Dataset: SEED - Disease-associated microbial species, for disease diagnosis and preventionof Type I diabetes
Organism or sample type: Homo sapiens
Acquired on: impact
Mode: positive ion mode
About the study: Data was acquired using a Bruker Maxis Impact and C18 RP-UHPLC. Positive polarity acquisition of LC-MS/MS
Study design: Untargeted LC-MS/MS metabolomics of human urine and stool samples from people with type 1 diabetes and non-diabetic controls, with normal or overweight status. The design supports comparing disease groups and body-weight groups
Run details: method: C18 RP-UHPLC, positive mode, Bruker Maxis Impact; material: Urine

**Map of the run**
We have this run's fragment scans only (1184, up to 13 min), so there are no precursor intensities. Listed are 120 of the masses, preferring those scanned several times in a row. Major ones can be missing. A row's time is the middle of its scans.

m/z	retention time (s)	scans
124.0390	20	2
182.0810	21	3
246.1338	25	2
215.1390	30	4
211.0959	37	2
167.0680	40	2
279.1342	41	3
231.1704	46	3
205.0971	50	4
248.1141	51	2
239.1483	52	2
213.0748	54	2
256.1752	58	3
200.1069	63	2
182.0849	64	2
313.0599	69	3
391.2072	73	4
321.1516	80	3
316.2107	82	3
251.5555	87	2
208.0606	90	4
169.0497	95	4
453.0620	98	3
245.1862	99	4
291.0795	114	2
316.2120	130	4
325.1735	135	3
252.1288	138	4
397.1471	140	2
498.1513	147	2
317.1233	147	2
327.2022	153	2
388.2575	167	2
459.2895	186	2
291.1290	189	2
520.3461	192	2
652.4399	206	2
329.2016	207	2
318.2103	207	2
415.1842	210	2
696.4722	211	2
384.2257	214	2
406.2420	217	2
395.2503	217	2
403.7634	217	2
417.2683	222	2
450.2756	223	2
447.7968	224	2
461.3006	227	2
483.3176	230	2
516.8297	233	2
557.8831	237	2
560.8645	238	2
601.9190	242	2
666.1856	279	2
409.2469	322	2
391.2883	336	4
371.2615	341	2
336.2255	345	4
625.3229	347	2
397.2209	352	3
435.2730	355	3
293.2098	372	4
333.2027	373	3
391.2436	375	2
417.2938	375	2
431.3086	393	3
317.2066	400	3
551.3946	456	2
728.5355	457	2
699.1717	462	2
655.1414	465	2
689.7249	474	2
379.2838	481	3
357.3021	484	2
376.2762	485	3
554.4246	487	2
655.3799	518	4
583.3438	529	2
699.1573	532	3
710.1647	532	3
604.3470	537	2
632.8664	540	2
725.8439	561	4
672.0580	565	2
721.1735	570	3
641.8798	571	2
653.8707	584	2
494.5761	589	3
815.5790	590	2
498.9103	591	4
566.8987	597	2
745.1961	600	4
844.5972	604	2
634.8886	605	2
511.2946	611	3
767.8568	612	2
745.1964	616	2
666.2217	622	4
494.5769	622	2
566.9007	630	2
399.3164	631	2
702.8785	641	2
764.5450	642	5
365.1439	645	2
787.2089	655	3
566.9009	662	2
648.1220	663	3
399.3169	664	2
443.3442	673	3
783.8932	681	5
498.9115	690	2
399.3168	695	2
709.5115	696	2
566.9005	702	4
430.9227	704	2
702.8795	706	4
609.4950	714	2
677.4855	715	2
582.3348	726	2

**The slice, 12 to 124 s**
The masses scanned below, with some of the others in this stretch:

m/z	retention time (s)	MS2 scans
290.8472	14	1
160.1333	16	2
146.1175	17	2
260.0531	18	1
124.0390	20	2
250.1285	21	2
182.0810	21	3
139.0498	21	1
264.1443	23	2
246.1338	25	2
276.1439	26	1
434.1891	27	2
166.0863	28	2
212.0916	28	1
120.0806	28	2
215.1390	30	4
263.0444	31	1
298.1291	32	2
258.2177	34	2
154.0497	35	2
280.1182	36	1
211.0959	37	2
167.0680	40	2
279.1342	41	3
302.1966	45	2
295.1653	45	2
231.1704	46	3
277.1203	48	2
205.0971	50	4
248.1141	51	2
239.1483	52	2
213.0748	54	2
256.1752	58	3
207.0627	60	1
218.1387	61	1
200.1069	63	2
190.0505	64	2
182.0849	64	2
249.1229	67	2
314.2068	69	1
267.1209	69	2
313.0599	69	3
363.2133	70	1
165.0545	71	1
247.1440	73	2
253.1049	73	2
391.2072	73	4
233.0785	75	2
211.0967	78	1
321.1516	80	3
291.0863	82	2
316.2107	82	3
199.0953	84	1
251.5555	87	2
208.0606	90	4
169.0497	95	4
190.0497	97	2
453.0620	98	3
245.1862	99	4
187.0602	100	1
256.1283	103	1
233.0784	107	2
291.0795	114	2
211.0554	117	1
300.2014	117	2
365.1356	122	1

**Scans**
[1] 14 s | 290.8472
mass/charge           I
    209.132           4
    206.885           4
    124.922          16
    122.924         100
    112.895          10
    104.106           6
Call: Reads as inorganic or metal-containing ion. (p = 0.80)

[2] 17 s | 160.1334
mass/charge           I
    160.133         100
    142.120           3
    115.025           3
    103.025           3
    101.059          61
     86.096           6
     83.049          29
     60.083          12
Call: Ion formula C8H18NO2+; adduct and structure open. (p = 1.00).
Peak assignments:
- m/z 83.049 C5H7O+
- m/z 86.096 C5H12N+ (loss of C3H6O2)
- m/z 101.059 C5H9O2+ (loss of C3H9N)
- m/z 160.133 C8H18NO2+ (precursor)

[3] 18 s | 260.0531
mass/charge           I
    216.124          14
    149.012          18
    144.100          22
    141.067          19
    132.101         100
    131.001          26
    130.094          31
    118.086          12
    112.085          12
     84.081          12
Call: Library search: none. Formula: undetermined. Fragments with one fitting formula: 118.086 C5H12NO2+.

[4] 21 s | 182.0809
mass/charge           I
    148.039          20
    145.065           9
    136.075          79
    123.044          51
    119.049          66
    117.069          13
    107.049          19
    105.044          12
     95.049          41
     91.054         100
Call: Tentative: Tyrosine (C9H11NO3, [M+H]+), NC(Cc1ccc(O)cc1)C(=O)O, or a close isomer. (Carboxylic acids and derivatives).
Peak assignments:
- m/z 91.054 C7H7+ (loss of C2H5NO3)
- m/z 95.049 C6H7O+ (loss of C3H5NO2)
- m/z 107.049 C7H7O+ (loss of C2H5NO2)
- m/z 119.049 C8H7O+ (loss of CH5NO2)
- m/z 123.044 C7H7O2+ (loss of C2H5NO)
- m/z 136.075 C8H10NO+ (loss of CH2O2)

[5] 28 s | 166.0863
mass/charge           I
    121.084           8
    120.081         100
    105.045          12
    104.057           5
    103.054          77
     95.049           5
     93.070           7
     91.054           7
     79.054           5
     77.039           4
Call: [M+H]+, C9H11NO2, NC(Cc1ccccc1)C(=O)O, Phenylalanine [level 2]. (Organic acids and derivatives > Carboxylic acids and derivatives).
Peak assignments:
- m/z 79.054 C6H7+ from *c1ccccc1
- m/z 91.054 C7H7+ benzyl/tropylium
- m/z 93.070 C7H9+ from *Cc1ccccc1
- m/z 95.049 C6H7O+ (loss of C3H5NO)
- m/z 103.054 C8H7+ (loss of CH5NO2)
- m/z 120.081 C8H10N+ phenylalanine immonium

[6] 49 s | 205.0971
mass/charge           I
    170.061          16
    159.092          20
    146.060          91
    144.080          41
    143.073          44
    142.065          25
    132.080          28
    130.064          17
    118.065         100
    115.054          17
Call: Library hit: Tryptophan; C11H12N2O2; [M+H]+; c12ccccc1[nH]cc2CC(N)C(=O)O. Class: Organoheterocyclic compounds / Indoles and derivatives.
Peak assignments:
- m/z 115.054 C9H7+ (loss of C2H6N2O2)
- m/z 118.065 C8H8N+ from *c1c[nH]c2ccccc12
- m/z 130.064 C9H8N+ indolylmethyl (quinolinium)
- m/z 132.080 C9H10N+ from *Cc1c[nH]c2ccccc12
- m/z 142.065 C10H8N+ (loss of CH5NO2)
- m/z 144.080 C10H10N+ (loss of CH3NO2)
- m/z 146.060 C9H8NO+ (loss of C2H5NO)
- m/z 159.092 C10H11N2+ tryptophan immonium
- m/z 170.061 C11H8NO+ (loss of H2O + NH3)

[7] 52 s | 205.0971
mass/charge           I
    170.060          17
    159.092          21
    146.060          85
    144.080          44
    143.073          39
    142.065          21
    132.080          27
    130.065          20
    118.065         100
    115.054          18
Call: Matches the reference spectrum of Tryptophan. Formula C11H12N2O2, ion [M+H]+, structure NC(Cc1c[nH]c2ccccc12)C(=O)O. Compound class: Indoles and derivatives.
Peak assignments:
- m/z 115.054 C9H7+ (loss of C2H6N2O2)
- m/z 118.065 C8H8N+ from *c1c[nH]c2ccccc12
- m/z 130.065 C9H8N+ indolylmethyl (quinolinium)
- m/z 132.080 C9H10N+ from *Cc1c[nH]c2ccccc12
- m/z 142.065 C10H8N+ (loss of CH5NO2)
- m/z 144.080 C10H10N+ (loss of CH3NO2)
- m/z 146.060 C9H8NO+ (loss of C2H5NO)
- m/z 159.092 C10H11N2+ tryptophan immonium
- m/z 170.060 C11H8NO+ (loss of H2O + NH3)

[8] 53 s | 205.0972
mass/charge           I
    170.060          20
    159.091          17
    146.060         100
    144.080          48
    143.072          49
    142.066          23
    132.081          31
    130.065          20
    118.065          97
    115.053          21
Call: [M+H]+, C11H12N2O2, NC(Cc1c[nH]c2ccccc12)C(=O)O, Tryptophan [level 2].
Peak assignments:
- m/z 115.053 C9H7+ (loss of C2H6N2O2)
- m/z 118.065 C8H8N+ from *c1c[nH]c2ccccc12
- m/z 130.065 C9H8N+ indolylmethyl (quinolinium)
- m/z 132.081 C9H10N+ from *Cc1c[nH]c2ccccc12
- m/z 142.066 C10H8N+ (loss of CH5NO2)
- m/z 144.080 C10H10N+ (loss of CH3NO2)
- m/z 146.060 C9H8NO+ (loss of C2H5NO)
- m/z 159.091 C10H11N2+ tryptophan immonium
- m/z 170.060 C11H8NO+ (loss of H2O + NH3)

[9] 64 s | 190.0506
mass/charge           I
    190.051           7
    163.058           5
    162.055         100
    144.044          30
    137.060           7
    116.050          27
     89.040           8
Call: Formula C10H7NO3, ion [M+H]+. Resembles Kynurenic acid (O=C(O)c1cc(=O)c2ccccc2[nH]1) but not peak for peak; possibly an isomer. The spectrum does not separate it from 1-oxo-1,2-dihydroisoquinoline-3-carboxylic acid (O=C(O)c1cc2ccccc2c(=O)[nH]1). Belongs to Organoheterocyclic compounds > Quinolines and derivatives.
Peak assignments:
- m/z 89.040 C7H5+ (loss of C3H3NO3)
- m/z 116.050 C8H6N+ (loss of C2H2O3)
- m/z 144.044 C9H6NO+ (loss of CH2O2)
- m/z 162.055 C9H8NO2+ (loss of CO)
- m/z 190.051 C10H8NO3+ (precursor)

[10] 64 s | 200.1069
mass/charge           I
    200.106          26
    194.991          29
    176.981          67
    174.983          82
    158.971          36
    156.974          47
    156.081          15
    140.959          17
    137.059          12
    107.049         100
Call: Likely formula C13H13NO ([M+H]+, ion C13H14NO+). Some main peaks are unassigned, so the spectrum may be mixed.

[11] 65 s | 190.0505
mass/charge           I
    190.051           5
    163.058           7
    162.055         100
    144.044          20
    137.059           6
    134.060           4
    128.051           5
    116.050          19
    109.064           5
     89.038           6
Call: [M+H]+ of C10H7NO3. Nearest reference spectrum Kynurenic acid, O=C(O)c1cc(=O)c2ccccc2[nH]1; the fit is partial, so an isomer is as likely. Alternative with the same formula: 1-oxo-1,2-dihydroisoquinoline-3-carboxylic acid (O=C(O)c1cc2ccccc2c(=O)[nH]1).
Peak assignments:
- m/z 89.038 C7H5+ (loss of C3H3NO3)
- m/z 116.050 C8H6N+ (loss of C2H2O3)
- m/z 134.060 C8H8NO+ (loss of C2O2)
- m/z 144.044 C9H6NO+ (loss of CH2O2)
- m/z 162.055 C9H8NO2+ (loss of CO)
- m/z 190.051 C10H8NO3+ (precursor)

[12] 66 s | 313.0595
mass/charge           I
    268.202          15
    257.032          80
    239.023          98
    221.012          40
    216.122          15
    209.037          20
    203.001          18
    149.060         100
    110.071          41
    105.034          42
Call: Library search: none. Tentative formulas, best first: C13H14ClN2O5+, score 0.10.

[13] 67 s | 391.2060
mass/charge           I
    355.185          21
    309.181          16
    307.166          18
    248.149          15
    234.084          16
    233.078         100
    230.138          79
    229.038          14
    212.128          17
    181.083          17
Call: Likely formula C17H30N2O8 ([M+H]+, ion C17H31N2O8+). (p = 0.93).
Ranked candidates for C17H30N2O8 [M+H]+:
- 16% CC(C)CC(NCC(=O)C(O)C(O)C(O)CO)C(=O)N1CCCC1C(=O)O (in silico)
- 84% other
Peak assignments:
- m/z 181.083 C5H13N2O5+
- m/z 212.128 C11H18NO3+ (loss of C6H13NO5)
- m/z 230.138 C11H20NO4+ (loss of C6H11NO4)
- m/z 233.078 C8H13N2O6+ (loss of C9H18O2)
- m/z 248.149 C11H22NO5+ (loss of C6H9NO3)
- m/z 307.166 C16H23N2O4+
- m/z 309.181 C16H25N2O4+
- m/z 355.185 C17H27N2O6+ (loss of 2 H2O)

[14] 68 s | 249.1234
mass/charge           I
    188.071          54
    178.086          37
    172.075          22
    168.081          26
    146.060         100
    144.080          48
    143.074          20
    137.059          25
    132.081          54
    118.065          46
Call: Ion formula C13H17N2O3+; adduct and structure open. (p = 0.96).
Ranked candidates for C13H16N2O3 [M+H]+:
- 8% CC(O)NC(Cc1c[nH]c2ccccc12)C(=O)O (in silico)
- 4% O=C(O)C(Cc1c[nH]c2ccccc12)NCCO (in silico)
- 4% 2-amino-3-[2-(2-hydroxyethyl)-1H-indol-3-yl]propanoic acid, NC(Cc1c(CCO)[nH]c2ccccc12)C(=O)O
- 84% other
Peak assignments:
- m/z 118.065 C8H8N+ (loss of C5H9NO3)
- m/z 132.081 C9H10N+ (loss of C4H7NO3)
- m/z 137.059 C8H9O2+ (loss of C5H8N2O)
- m/z 144.080 C10H10N+ (loss of C3H7NO3)
- m/z 146.060 C9H8NO+ (loss of C4H9NO2)
- m/z 168.081 C12H10N+
- m/z 172.075 C11H10NO+ (loss of C2H7NO2)
- m/z 178.086 C10H12NO2+ (loss of C3H5NO)
- m/z 188.071 C11H10NO2+ (loss of C2H7NO)

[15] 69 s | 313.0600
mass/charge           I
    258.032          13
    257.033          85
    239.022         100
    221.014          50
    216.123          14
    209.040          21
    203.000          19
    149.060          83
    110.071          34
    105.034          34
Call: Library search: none. Tentative formulas, best first: C11H13N4O5S+, score 0.31.

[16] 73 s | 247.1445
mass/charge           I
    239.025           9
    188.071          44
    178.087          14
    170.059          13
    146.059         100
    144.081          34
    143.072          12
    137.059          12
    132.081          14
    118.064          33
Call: Ion formula C14H19N2O2+; adduct and structure open. (p = 1.00). Class: Carboxylic acids and derivatives.
Peak assignments:
- m/z 118.064 C8H8N+ (loss of C6H11NO2)
- m/z 132.081 C9H10N+ (loss of C5H9NO2)
- m/z 137.059 C8H9O2+ (loss of C6H10N2)
- m/z 144.081 C10H10N+ (loss of C4H9NO2)
- m/z 146.059 C9H8NO+ (loss of C5H11NO)
- m/z 170.059 C11H8NO+
- m/z 178.087 C10H12NO2+ (loss of C4H7N)
- m/z 188.071 C11H10NO2+ (loss of C3H9N)

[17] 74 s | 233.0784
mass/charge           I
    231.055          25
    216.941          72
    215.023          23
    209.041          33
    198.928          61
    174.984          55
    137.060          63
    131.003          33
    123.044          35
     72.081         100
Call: Ion formula C11H14NaO4+; adduct and structure open. Another ion of the same compound would help confirm this. Some main peaks are unassigned, so the spectrum may be mixed.

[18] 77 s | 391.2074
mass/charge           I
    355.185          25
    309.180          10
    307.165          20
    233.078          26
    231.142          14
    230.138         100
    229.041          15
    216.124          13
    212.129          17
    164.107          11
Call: Likely formula C17H30N2O8 ([M+H]+, ion C17H31N2O8+). (p = 0.93). Class: Carboxylic acids and derivatives.
Ranked candidates for C17H30N2O8 [M+H]+:
- 16% CC(C)CC(NCC(=O)C(O)C(O)C(O)CO)C(=O)N1CCCC1C(=O)O (in silico)
- 84% other
Peak assignments:
- m/z 164.107 C10H14NO+
- m/z 212.129 C11H18NO3+ (loss of C6H13NO5)
- m/z 216.124 C10H18NO4+ (loss of C7H13NO4)
- m/z 230.138 C11H20NO4+ (loss of C6H11NO4)
- m/z 233.078 C8H13N2O6+ (loss of C9H18O2)
- m/z 307.165 C16H23N2O4+
- m/z 309.180 C16H25N2O4+
- m/z 355.185 C17H27N2O6+ (loss of 2 H2O)

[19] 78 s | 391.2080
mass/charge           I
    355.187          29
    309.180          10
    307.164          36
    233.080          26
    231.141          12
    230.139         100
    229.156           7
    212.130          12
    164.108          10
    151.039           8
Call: Likely formula C17H30N2O8 ([M+H]+, ion C17H31N2O8+). (p = 0.94). Class: Carboxylic acids and derivatives.
Ranked candidates for C17H30N2O8 [M+H]+:
- 16% CC(C)CC(NCC(=O)C(O)C(O)C(O)CO)C(=O)N1CCCC1C(=O)O (in silico)
- 84% other
Peak assignments:
- m/z 151.039 C8H7O3+
- m/z 164.108 C10H14NO+
- m/z 212.130 C11H18NO3+ (loss of C6H13NO5)
- m/z 229.156 C11H21N2O3+ (loss of C6H10O5)
- m/z 230.139 C11H20NO4+ (loss of C6H11NO4)
- m/z 233.080 C8H13N2O6+ (loss of C9H18O2)
- m/z 307.164 C16H23N2O4+
- m/z 309.180 C16H25N2O4+
- m/z 355.187 C17H27N2O6+ (loss of 2 H2O)

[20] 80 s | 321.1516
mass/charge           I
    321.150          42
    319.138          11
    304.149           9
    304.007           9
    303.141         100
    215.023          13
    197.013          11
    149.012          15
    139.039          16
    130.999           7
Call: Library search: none. Formula: undetermined. Losses from the precursor: H2O to 303.141.

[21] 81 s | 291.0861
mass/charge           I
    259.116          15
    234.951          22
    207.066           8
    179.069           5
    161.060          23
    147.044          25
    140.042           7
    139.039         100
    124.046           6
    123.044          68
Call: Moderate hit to epicatechin, Oc1cc(O)c2c(c1)OC(c1ccc(O)c(O)c1)C(O)C2; C15H14O6 as [M+H]+. The formula is firmer than the structure. The spectrum does not separate it from 3`,4,4`,5,7-Pentahydroxyflavan (Oc1cc(O)c2c(c1)OC(c1ccc(O)c(O)c1)CC2O).
Peak assignments:
- m/z 123.044 C7H7O2+ (loss of C8H8O4)
- m/z 139.039 C7H7O3+ (loss of C8H8O3)
- m/z 147.044 C9H7O2+ (loss of C6H8O4)
- m/z 161.060 C10H9O2+ (loss of C5H6O4)
- m/z 179.069 C10H11O3+ (loss of C5H4O3)
- m/z 207.066 C11H11O4+ (loss of C4H4O2)

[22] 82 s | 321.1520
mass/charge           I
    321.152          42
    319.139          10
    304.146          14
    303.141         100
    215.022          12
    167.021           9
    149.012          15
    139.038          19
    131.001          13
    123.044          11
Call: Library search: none. Formula: undetermined. Losses from the precursor: H2O to 303.141.

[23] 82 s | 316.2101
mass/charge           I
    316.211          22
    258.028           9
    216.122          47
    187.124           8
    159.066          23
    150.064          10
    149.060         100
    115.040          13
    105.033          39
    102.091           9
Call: Tentatively COC(=O)CCC(=O)OCCN1C(C)(C)CC(O)CC1(C)C or a related isomer (C16H29NO5, [M+H]+). (p = 0.52).
Ranked candidates for C16H29NO5 [M+H]+:
- 41% COC(=O)CCC(=O)OCCN1C(C)(C)CC(O)CC1(C)C
- 7% C=C(CC(=O)OC)OOCCN1C(C)(C)CC(O)CC1(C)C
- 5% COC(=O)CCC(=O)OCCN1C(C)(C)CCC(O)C1(C)C
- 47% other
Peak assignments:
- m/z 102.091 C5H12NO+
- m/z 105.033 C7H5O+
- m/z 115.040 C5H7O3+
- m/z 149.060 C9H9O2+
- m/z 159.066 C7H11O4+ (loss of C9H19NO)
- m/z 216.122 C10H18NO4+ (loss of C6H12O)
- m/z 316.211 C16H30NO5+ (precursor)

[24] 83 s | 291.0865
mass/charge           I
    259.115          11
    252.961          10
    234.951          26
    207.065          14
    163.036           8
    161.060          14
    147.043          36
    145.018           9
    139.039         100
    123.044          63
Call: Formula C15H14O6, ion [M+H]+. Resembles epicatechin (OC1Cc2c(O)cc(O)cc2OC1c1ccc(O)c(O)c1) but not peak for peak; possibly an isomer. The isomer 3`,4,4`,5,7-Pentahydroxyflavan (Oc1cc(O)c2c(c1)OC(c1ccc(O)c(O)c1)CC2O) fits about as well.
Peak assignments:
- m/z 123.044 C7H7O2+ (loss of C8H8O4)
- m/z 139.039 C7H7O3+ (loss of C8H8O3)
- m/z 147.043 C9H7O2+ (loss of C6H8O4)
- m/z 161.060 C10H9O2+ (loss of C5H6O4)
- m/z 207.065 C11H11O4+ (loss of C4H4O2)

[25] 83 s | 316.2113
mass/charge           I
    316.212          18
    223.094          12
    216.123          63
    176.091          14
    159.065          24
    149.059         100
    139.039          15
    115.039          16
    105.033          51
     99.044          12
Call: Tentatively COC(=O)CCC(=O)OCCN1C(C)(C)CC(O)CC1(C)C or a related isomer (C16H29NO5, [M+H]+). (p = 0.52).
Ranked candidates for C16H29NO5 [M+H]+:
- 41% COC(=O)CCC(=O)OCCN1C(C)(C)CC(O)CC1(C)C
- 7% C=C(CC(=O)OC)OOCCN1C(C)(C)CC(O)CC1(C)C
- 5% COC(=O)CCC(=O)OCCN1C(C)(C)CCC(O)C1(C)C
- 47% other
Peak assignments:
- m/z 99.044 C5H7O2+
- m/z 105.033 C7H5O+
- m/z 115.039 C5H7O3+
- m/z 139.039 C7H7O3+
- m/z 149.059 C9H9O2+
- m/z 159.065 C7H11O4+ (loss of C9H19NO)
- m/z 176.091 C7H14NO4+ (loss of C9H16O)
- m/z 216.123 C10H18NO4+ (loss of C6H12O)
- m/z 316.212 C16H30NO5+ (precursor)

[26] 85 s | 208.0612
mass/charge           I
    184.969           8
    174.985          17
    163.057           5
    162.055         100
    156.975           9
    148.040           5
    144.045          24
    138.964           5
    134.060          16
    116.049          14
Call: Likely formula C10H9NO4 ([M+H]+, ion C10H10NO4+). (p = 0.96). Class: Indoles and derivatives.
Ranked candidates for C10H9NO4 [M+H]+:
- 14% 2-(7-hydroxy-2-oxo-1,3-dihydroindol-3-yl)acetic acid, O=C(O)CC1C(=O)Nc2c(O)cccc21
- 5% 2-(6-hydroxy-2-oxo-1,3-dihydroindol-3-yl)acetic acid, O=C(O)CC1C(=O)Nc2cc(O)ccc21
- 3% 2-(5-hydroxy-2-oxo-1,3-dihydroindol-3-yl)acetic acid, O=C(O)CC1C(=O)Nc2ccc(O)cc21 (in silico)
- 78% other
Peak assignments:
- m/z 116.049 C8H6N+ (loss of C2H4O4)
- m/z 134.060 C8H8NO+ (loss of C2H2O3)
- m/z 144.045 C9H6NO+ (loss of CH2O2 + H2O)
- m/z 148.040 C8H6NO2+ (loss of C2H4O2)
- m/z 162.055 C9H8NO2+ (loss of CH2O2)

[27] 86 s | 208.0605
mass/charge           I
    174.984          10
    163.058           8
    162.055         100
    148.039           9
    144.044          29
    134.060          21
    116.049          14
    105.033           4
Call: Likely formula C10H9NO4 ([M+H]+, ion C10H10NO4+). A better scan would help confirm this. (p = 0.93).
Ranked candidates for C10H9NO4 [M+H]+:
- 12% 2-(7-hydroxy-2-oxo-1,3-dihydroindol-3-yl)acetic acid, O=C(O)CC1C(=O)Nc2c(O)cccc21
- 4% 2-(6-hydroxy-2-oxo-1,3-dihydroindol-3-yl)acetic acid, O=C(O)CC1C(=O)Nc2cc(O)ccc21
- 3% 2-(5-hydroxy-2-oxo-1,3-dihydroindol-3-yl)acetic acid, O=C(O)CC1C(=O)Nc2ccc(O)cc21 (in silico)
- 81% other
Peak assignments:
- m/z 105.033 C7H5O+ (loss of C3H5NO3)
- m/z 116.049 C8H6N+ (loss of C2H4O4)
- m/z 134.060 C8H8NO+ (loss of C2H2O3)
- m/z 144.044 C9H6NO+ (loss of CH2O2 + H2O)
- m/z 148.039 C8H6NO2+ (loss of C2H4O2)
- m/z 162.055 C9H8NO2+ (loss of CH2O2)

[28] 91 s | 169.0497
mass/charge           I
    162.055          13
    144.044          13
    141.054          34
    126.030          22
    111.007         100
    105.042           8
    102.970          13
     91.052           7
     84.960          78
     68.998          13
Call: Tentatively 2,6-Dimethoxyquinone, COC1=CC(=O)C=C(OC)C1=O (C8H8O4, [M+H]+). (p = 0.51).
Ranked candidates for C8H8O4 [M+H]+:
- 51% 2,6-Dimethoxyquinone, COC1=CC(=O)C=C(OC)C1=O
- 14% 2,5-Dimethoxy-1,4-benzoquinone, COC1=CC(=O)C(OC)=CC1=O
- 6% 3,5-dimethoxycyclohexa-3,5-diene-1,2-dione, COC1=CC(=O)C(=O)C(OC)=C1
- 5% 4,5-dimethoxycyclohexa-3,5-diene-1,2-dione, COC1=CC(=O)C(=O)C=C1OC
- 3% 2,3-Dimethoxy-1,4-benzoquinone, COC1=C(OC)C(=O)C=CC1=O
- 21% other
Peak assignments:
- m/z 68.998 C3HO2+ (loss of C5H8O2)
- m/z 111.007 C5H3O3+ (loss of C3H6O)
- m/z 141.054 C7H9O3+ (loss of CO)

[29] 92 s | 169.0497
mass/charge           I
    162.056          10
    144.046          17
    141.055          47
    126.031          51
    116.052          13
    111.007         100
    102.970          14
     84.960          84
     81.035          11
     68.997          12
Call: Tentatively 2,6-Dimethoxyquinone, COC1=CC(=O)C=C(OC)C1=O (C8H8O4, [M+H]+). (p = 0.51). Class: Organooxygen compounds.
Ranked candidates for C8H8O4 [M+H]+:
- 51% 2,6-Dimethoxyquinone, COC1=CC(=O)C=C(OC)C1=O
- 14% 2,5-Dimethoxy-1,4-benzoquinone, COC1=CC(=O)C(OC)=CC1=O
- 6% 3,5-dimethoxycyclohexa-3,5-diene-1,2-dione, COC1=CC(=O)C(=O)C(OC)=C1
- 5% 4,5-dimethoxycyclohexa-3,5-diene-1,2-dione, COC1=CC(=O)C(=O)C=C1OC
- 3% 2,3-Dimethoxy-1,4-benzoquinone, COC1=C(OC)C(=O)C=CC1=O
- 21% other
Peak assignments:
- m/z 68.997 C3HO2+ (loss of C5H8O2)
- m/z 81.035 C5H5O+ (loss of C3H4O3)
- m/z 111.007 C5H3O3+ (loss of C3H6O)
- m/z 141.055 C7H9O3+ (loss of CO)

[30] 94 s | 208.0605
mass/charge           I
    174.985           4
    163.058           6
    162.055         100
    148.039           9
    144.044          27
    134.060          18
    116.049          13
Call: Likely formula C10H9NO4 ([M+H]+, ion C10H10NO4+). (p = 1.00). Class: Indoles and derivatives.
Ranked candidates for C10H9NO4 [M+H]+:
- 14% 2-(7-hydroxy-2-oxo-1,3-dihydroindol-3-yl)acetic acid, O=C(O)CC1C(=O)Nc2c(O)cccc21
- 5% 2-(6-hydroxy-2-oxo-1,3-dihydroindol-3-yl)acetic acid, O=C(O)CC1C(=O)Nc2cc(O)ccc21
- 3% 2-(5-hydroxy-2-oxo-1,3-dihydroindol-3-yl)acetic acid, O=C(O)CC1C(=O)Nc2ccc(O)cc21 (in silico)
- 78% other
Peak assignments:
- m/z 116.049 C8H6N+ (loss of C2H4O4)
- m/z 134.060 C8H8NO+ (loss of C2H2O3)
- m/z 144.044 C9H6NO+ (loss of CH2O2 + H2O)
- m/z 148.039 C8H6NO2+ (loss of C2H4O2)
- m/z 162.055 C9H8NO2+ (loss of CH2O2)

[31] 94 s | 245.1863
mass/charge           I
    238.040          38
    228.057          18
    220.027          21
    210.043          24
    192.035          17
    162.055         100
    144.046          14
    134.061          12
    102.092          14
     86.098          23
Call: Ion formula C12H25N2O3+; adduct and structure open. A better scan would help confirm this. Some main peaks are unassigned, so the spectrum may be mixed.

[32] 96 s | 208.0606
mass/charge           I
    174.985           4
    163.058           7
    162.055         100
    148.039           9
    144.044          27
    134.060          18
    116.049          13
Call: Likely formula C10H9NO4 ([M+H]+, ion C10H10NO4+). (p = 1.00).
Ranked candidates for C10H9NO4 [M+H]+:
- 14% 2-(7-hydroxy-2-oxo-1,3-dihydroindol-3-yl)acetic acid, O=C(O)CC1C(=O)Nc2c(O)cccc21
- 5% 2-(6-hydroxy-2-oxo-1,3-dihydroindol-3-yl)acetic acid, O=C(O)CC1C(=O)Nc2cc(O)ccc21
- 3% 2-(5-hydroxy-2-oxo-1,3-dihydroindol-3-yl)acetic acid, O=C(O)CC1C(=O)Nc2ccc(O)cc21 (in silico)
- 78% other
Peak assignments:
- m/z 116.049 C8H6N+ (loss of C2H4O4)
- m/z 134.060 C8H8NO+ (loss of C2H2O3)
- m/z 144.044 C9H6NO+ (loss of CH2O2 + H2O)
- m/z 148.039 C8H6NO2+ (loss of C2H4O2)
- m/z 162.055 C9H8NO2+ (loss of CH2O2)

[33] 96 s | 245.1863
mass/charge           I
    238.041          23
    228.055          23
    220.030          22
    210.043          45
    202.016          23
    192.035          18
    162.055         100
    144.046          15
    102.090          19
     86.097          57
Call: Ion formula C12H25N2O3+; adduct and structure open. A better scan would help confirm this. Some main peaks are unassigned, so the spectrum may be mixed.

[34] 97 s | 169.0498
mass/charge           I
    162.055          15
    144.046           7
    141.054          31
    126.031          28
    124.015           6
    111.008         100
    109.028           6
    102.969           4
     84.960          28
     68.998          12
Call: Tentatively 2,6-Dimethoxyquinone, COC1=CC(=O)C=C(OC)C1=O (C8H8O4, [M+H]+). (p = 0.59).
Ranked candidates for C8H8O4 [M+H]+:
- 59% 2,6-Dimethoxyquinone, COC1=CC(=O)C=C(OC)C1=O
- 14% 2,5-Dimethoxy-1,4-benzoquinone, COC1=CC(=O)C(OC)=CC1=O
- 5% 4,5-dimethoxycyclohexa-3,5-diene-1,2-dione, COC1=CC(=O)C(=O)C=C1OC
- 4% 3,5-dimethoxycyclohexa-3,5-diene-1,2-dione, COC1=CC(=O)C(=O)C(OC)=C1
- 18% other
Peak assignments:
- m/z 68.998 C3HO2+ (loss of C5H8O2)
- m/z 109.028 C6H5O2+ (loss of C2H4O2)
- m/z 111.008 C5H3O3+ (loss of C3H6O)
- m/z 141.054 C7H9O3+ (loss of CO)

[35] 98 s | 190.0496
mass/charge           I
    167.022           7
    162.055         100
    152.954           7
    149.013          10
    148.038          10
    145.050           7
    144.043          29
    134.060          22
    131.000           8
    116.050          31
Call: Ion formula C10H8NO3+; adduct and structure open. (p = 1.00).
Peak assignments:
- m/z 116.050 C8H6N+ (loss of C2H2O3)
- m/z 134.060 C8H8NO+ (loss of C2O2)
- m/z 144.043 C9H6NO+ (loss of CH2O2)
- m/z 148.038 C8H6NO2+ (loss of C2H2O)
- m/z 162.055 C9H8NO2+ (loss of CO)

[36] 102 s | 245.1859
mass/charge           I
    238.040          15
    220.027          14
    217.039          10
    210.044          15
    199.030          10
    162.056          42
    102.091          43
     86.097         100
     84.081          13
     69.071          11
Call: Likely formula C12H24N2O3 ([M+H]+, ion C12H25N2O3+). (p = 0.93).
Ranked candidates for C12H24N2O3 [M+H]+:
- 11% Isoleucylisoleucine, CCC(C)C(N)C(=O)NC(C(=O)O)C(C)CC
- 4% H-Leu-Ile-OH, CCC(C)C(NC(=O)C(N)CC(C)C)C(=O)O
- 85% other
Peak assignments:
- m/z 69.071 C5H9+ (loss of C7H16N2O3)
- m/z 84.081 C5H10N+ (loss of C7H15NO3)
- m/z 86.097 C5H12N+ (loss of C7H13NO3)
- m/z 102.091 C5H12NO+ (loss of C7H13NO2)

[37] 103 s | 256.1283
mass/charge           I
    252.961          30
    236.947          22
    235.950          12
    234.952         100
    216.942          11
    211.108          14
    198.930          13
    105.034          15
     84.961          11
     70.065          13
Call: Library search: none. Formula: undetermined. Losses from the precursor: CH3NO to 211.108. Fragments with one fitting formula: 70.065 C4H8N+.

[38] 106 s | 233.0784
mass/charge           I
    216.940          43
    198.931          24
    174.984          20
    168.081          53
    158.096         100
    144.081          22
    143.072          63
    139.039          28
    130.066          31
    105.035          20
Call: Tentative composition C11H14NaO4+. Another ion of the same compound would help confirm this. Some main peaks are unassigned, so the spectrum may be mixed.

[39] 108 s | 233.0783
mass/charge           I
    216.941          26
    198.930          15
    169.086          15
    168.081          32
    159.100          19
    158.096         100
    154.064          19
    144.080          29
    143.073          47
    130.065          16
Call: Ion formula C11H14NaO4+; adduct and structure open. Another ion of the same compound would help confirm this. Some main peaks are unassigned, so the spectrum may be mixed.

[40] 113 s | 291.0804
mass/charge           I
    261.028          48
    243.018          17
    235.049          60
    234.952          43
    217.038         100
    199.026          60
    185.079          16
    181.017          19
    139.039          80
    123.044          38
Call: Reads as metal adduct ion. (p = 0.51)

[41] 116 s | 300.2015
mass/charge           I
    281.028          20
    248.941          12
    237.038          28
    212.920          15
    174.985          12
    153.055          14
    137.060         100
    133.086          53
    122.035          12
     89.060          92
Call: Likely Hexaethylene glycol, OCCOCCOCCOCCOCCOCCO (C12H26O7, [M+NH4]+). A better scan would help confirm this. (p = 0.71).
Ranked candidates for C12H26O7 [M+NH4]+:
- 71% Hexaethylene glycol, OCCOCCOCCOCCOCCOCCO
- 29% other
Peak assignments:
- m/z 89.060 C4H9O2+ from *CCOCCO
- m/z 133.086 C6H13O3+ from *CCOCCOCCO
- m/z 137.060 C8H9O2+
- m/z 153.055 C8H9O3+

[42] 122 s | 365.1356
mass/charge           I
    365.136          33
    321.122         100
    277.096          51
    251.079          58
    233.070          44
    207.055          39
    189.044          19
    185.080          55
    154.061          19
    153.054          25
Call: Reads as metal adduct ion. (p = 0.57)

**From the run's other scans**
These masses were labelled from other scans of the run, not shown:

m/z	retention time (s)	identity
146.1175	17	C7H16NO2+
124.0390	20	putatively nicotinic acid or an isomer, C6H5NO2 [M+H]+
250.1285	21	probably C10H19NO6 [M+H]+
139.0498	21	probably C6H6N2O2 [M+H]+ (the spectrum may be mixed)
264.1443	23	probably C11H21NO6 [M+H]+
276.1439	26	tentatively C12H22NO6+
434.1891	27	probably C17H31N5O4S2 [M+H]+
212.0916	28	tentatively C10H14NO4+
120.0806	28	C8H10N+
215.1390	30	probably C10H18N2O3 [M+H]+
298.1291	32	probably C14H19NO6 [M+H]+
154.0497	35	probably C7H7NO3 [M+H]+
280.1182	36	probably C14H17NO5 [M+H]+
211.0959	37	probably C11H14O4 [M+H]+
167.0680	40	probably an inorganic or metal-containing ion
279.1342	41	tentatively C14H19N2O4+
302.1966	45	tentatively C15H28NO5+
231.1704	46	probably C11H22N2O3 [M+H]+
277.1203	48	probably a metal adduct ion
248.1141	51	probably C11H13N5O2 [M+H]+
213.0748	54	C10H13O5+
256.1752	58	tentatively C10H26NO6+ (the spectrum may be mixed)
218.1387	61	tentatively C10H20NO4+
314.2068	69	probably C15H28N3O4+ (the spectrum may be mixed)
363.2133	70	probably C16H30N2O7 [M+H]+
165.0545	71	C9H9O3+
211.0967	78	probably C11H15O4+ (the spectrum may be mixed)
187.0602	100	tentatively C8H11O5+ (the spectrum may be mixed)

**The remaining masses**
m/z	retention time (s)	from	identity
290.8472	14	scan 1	probably an inorganic or metal-containing ion
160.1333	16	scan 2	C8H18NO2+
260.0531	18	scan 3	unassigned
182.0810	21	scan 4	tentatively Tyrosine or an isomer, C9H11NO3 [M+H]+
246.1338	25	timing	probably [M+H-H2O]+ of the molecule that gives 264.1443 (C11H21NO6)
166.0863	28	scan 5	putatively Phenylalanine, C9H11NO2 [M+H]+
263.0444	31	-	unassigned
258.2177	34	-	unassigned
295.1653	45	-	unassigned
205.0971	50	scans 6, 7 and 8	putatively Tryptophan, C11H12N2O2 [M+H]+
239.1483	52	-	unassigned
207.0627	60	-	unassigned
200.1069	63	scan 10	probably C13H13NO [M+H]+ (the spectrum may be mixed)
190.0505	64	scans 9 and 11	tentatively Kynurenic acid or an isomer, C10H7NO3 [M+H]+
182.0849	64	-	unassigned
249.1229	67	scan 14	C13H17N2O3+
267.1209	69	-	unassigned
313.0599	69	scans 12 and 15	unassigned
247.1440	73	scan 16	C14H19N2O2+
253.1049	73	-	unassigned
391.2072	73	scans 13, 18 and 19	probably C17H30N2O8 [M+H]+
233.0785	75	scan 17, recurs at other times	probably C11H14NaO4+ (the spectrum may be mixed) (perhaps background, or a peak's tail)
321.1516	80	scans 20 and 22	unassigned
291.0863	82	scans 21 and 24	tentatively epicatechin or an isomer, C15H14O6 [M+H]+
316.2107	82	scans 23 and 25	tentatively COC(=O)CCC(=O)OCCN1C(C)(C)CC(O)CC1(C)C or an isomer, C16H29NO5 [M+H]+, usually a lab contaminant
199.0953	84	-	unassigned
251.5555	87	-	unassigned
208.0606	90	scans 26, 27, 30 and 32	probably C10H9NO4 [M+H]+
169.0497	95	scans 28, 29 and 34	tentatively 2,6-Dimethoxyquinone, C8H8O4 [M+H]+
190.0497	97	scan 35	C10H8NO3+
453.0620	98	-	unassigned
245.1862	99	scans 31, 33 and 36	probably C12H24N2O3 [M+H]+
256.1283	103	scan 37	unassigned
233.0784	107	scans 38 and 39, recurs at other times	tentatively C11H14NaO4+ (the spectrum may be mixed) (perhaps background, or a peak's tail)
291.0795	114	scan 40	probably a metal adduct ion
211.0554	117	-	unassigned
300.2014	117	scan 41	likely Hexaethylene glycol, C12H26O7 [M+NH4]+, usually a lab contaminant
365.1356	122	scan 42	probably a metal adduct ion

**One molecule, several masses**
- At 23 s, 2 masses probably come from one molecule, C11H21NO6: 264.1443 [M+H]+ and 246.1338 [M+H-H2O]+.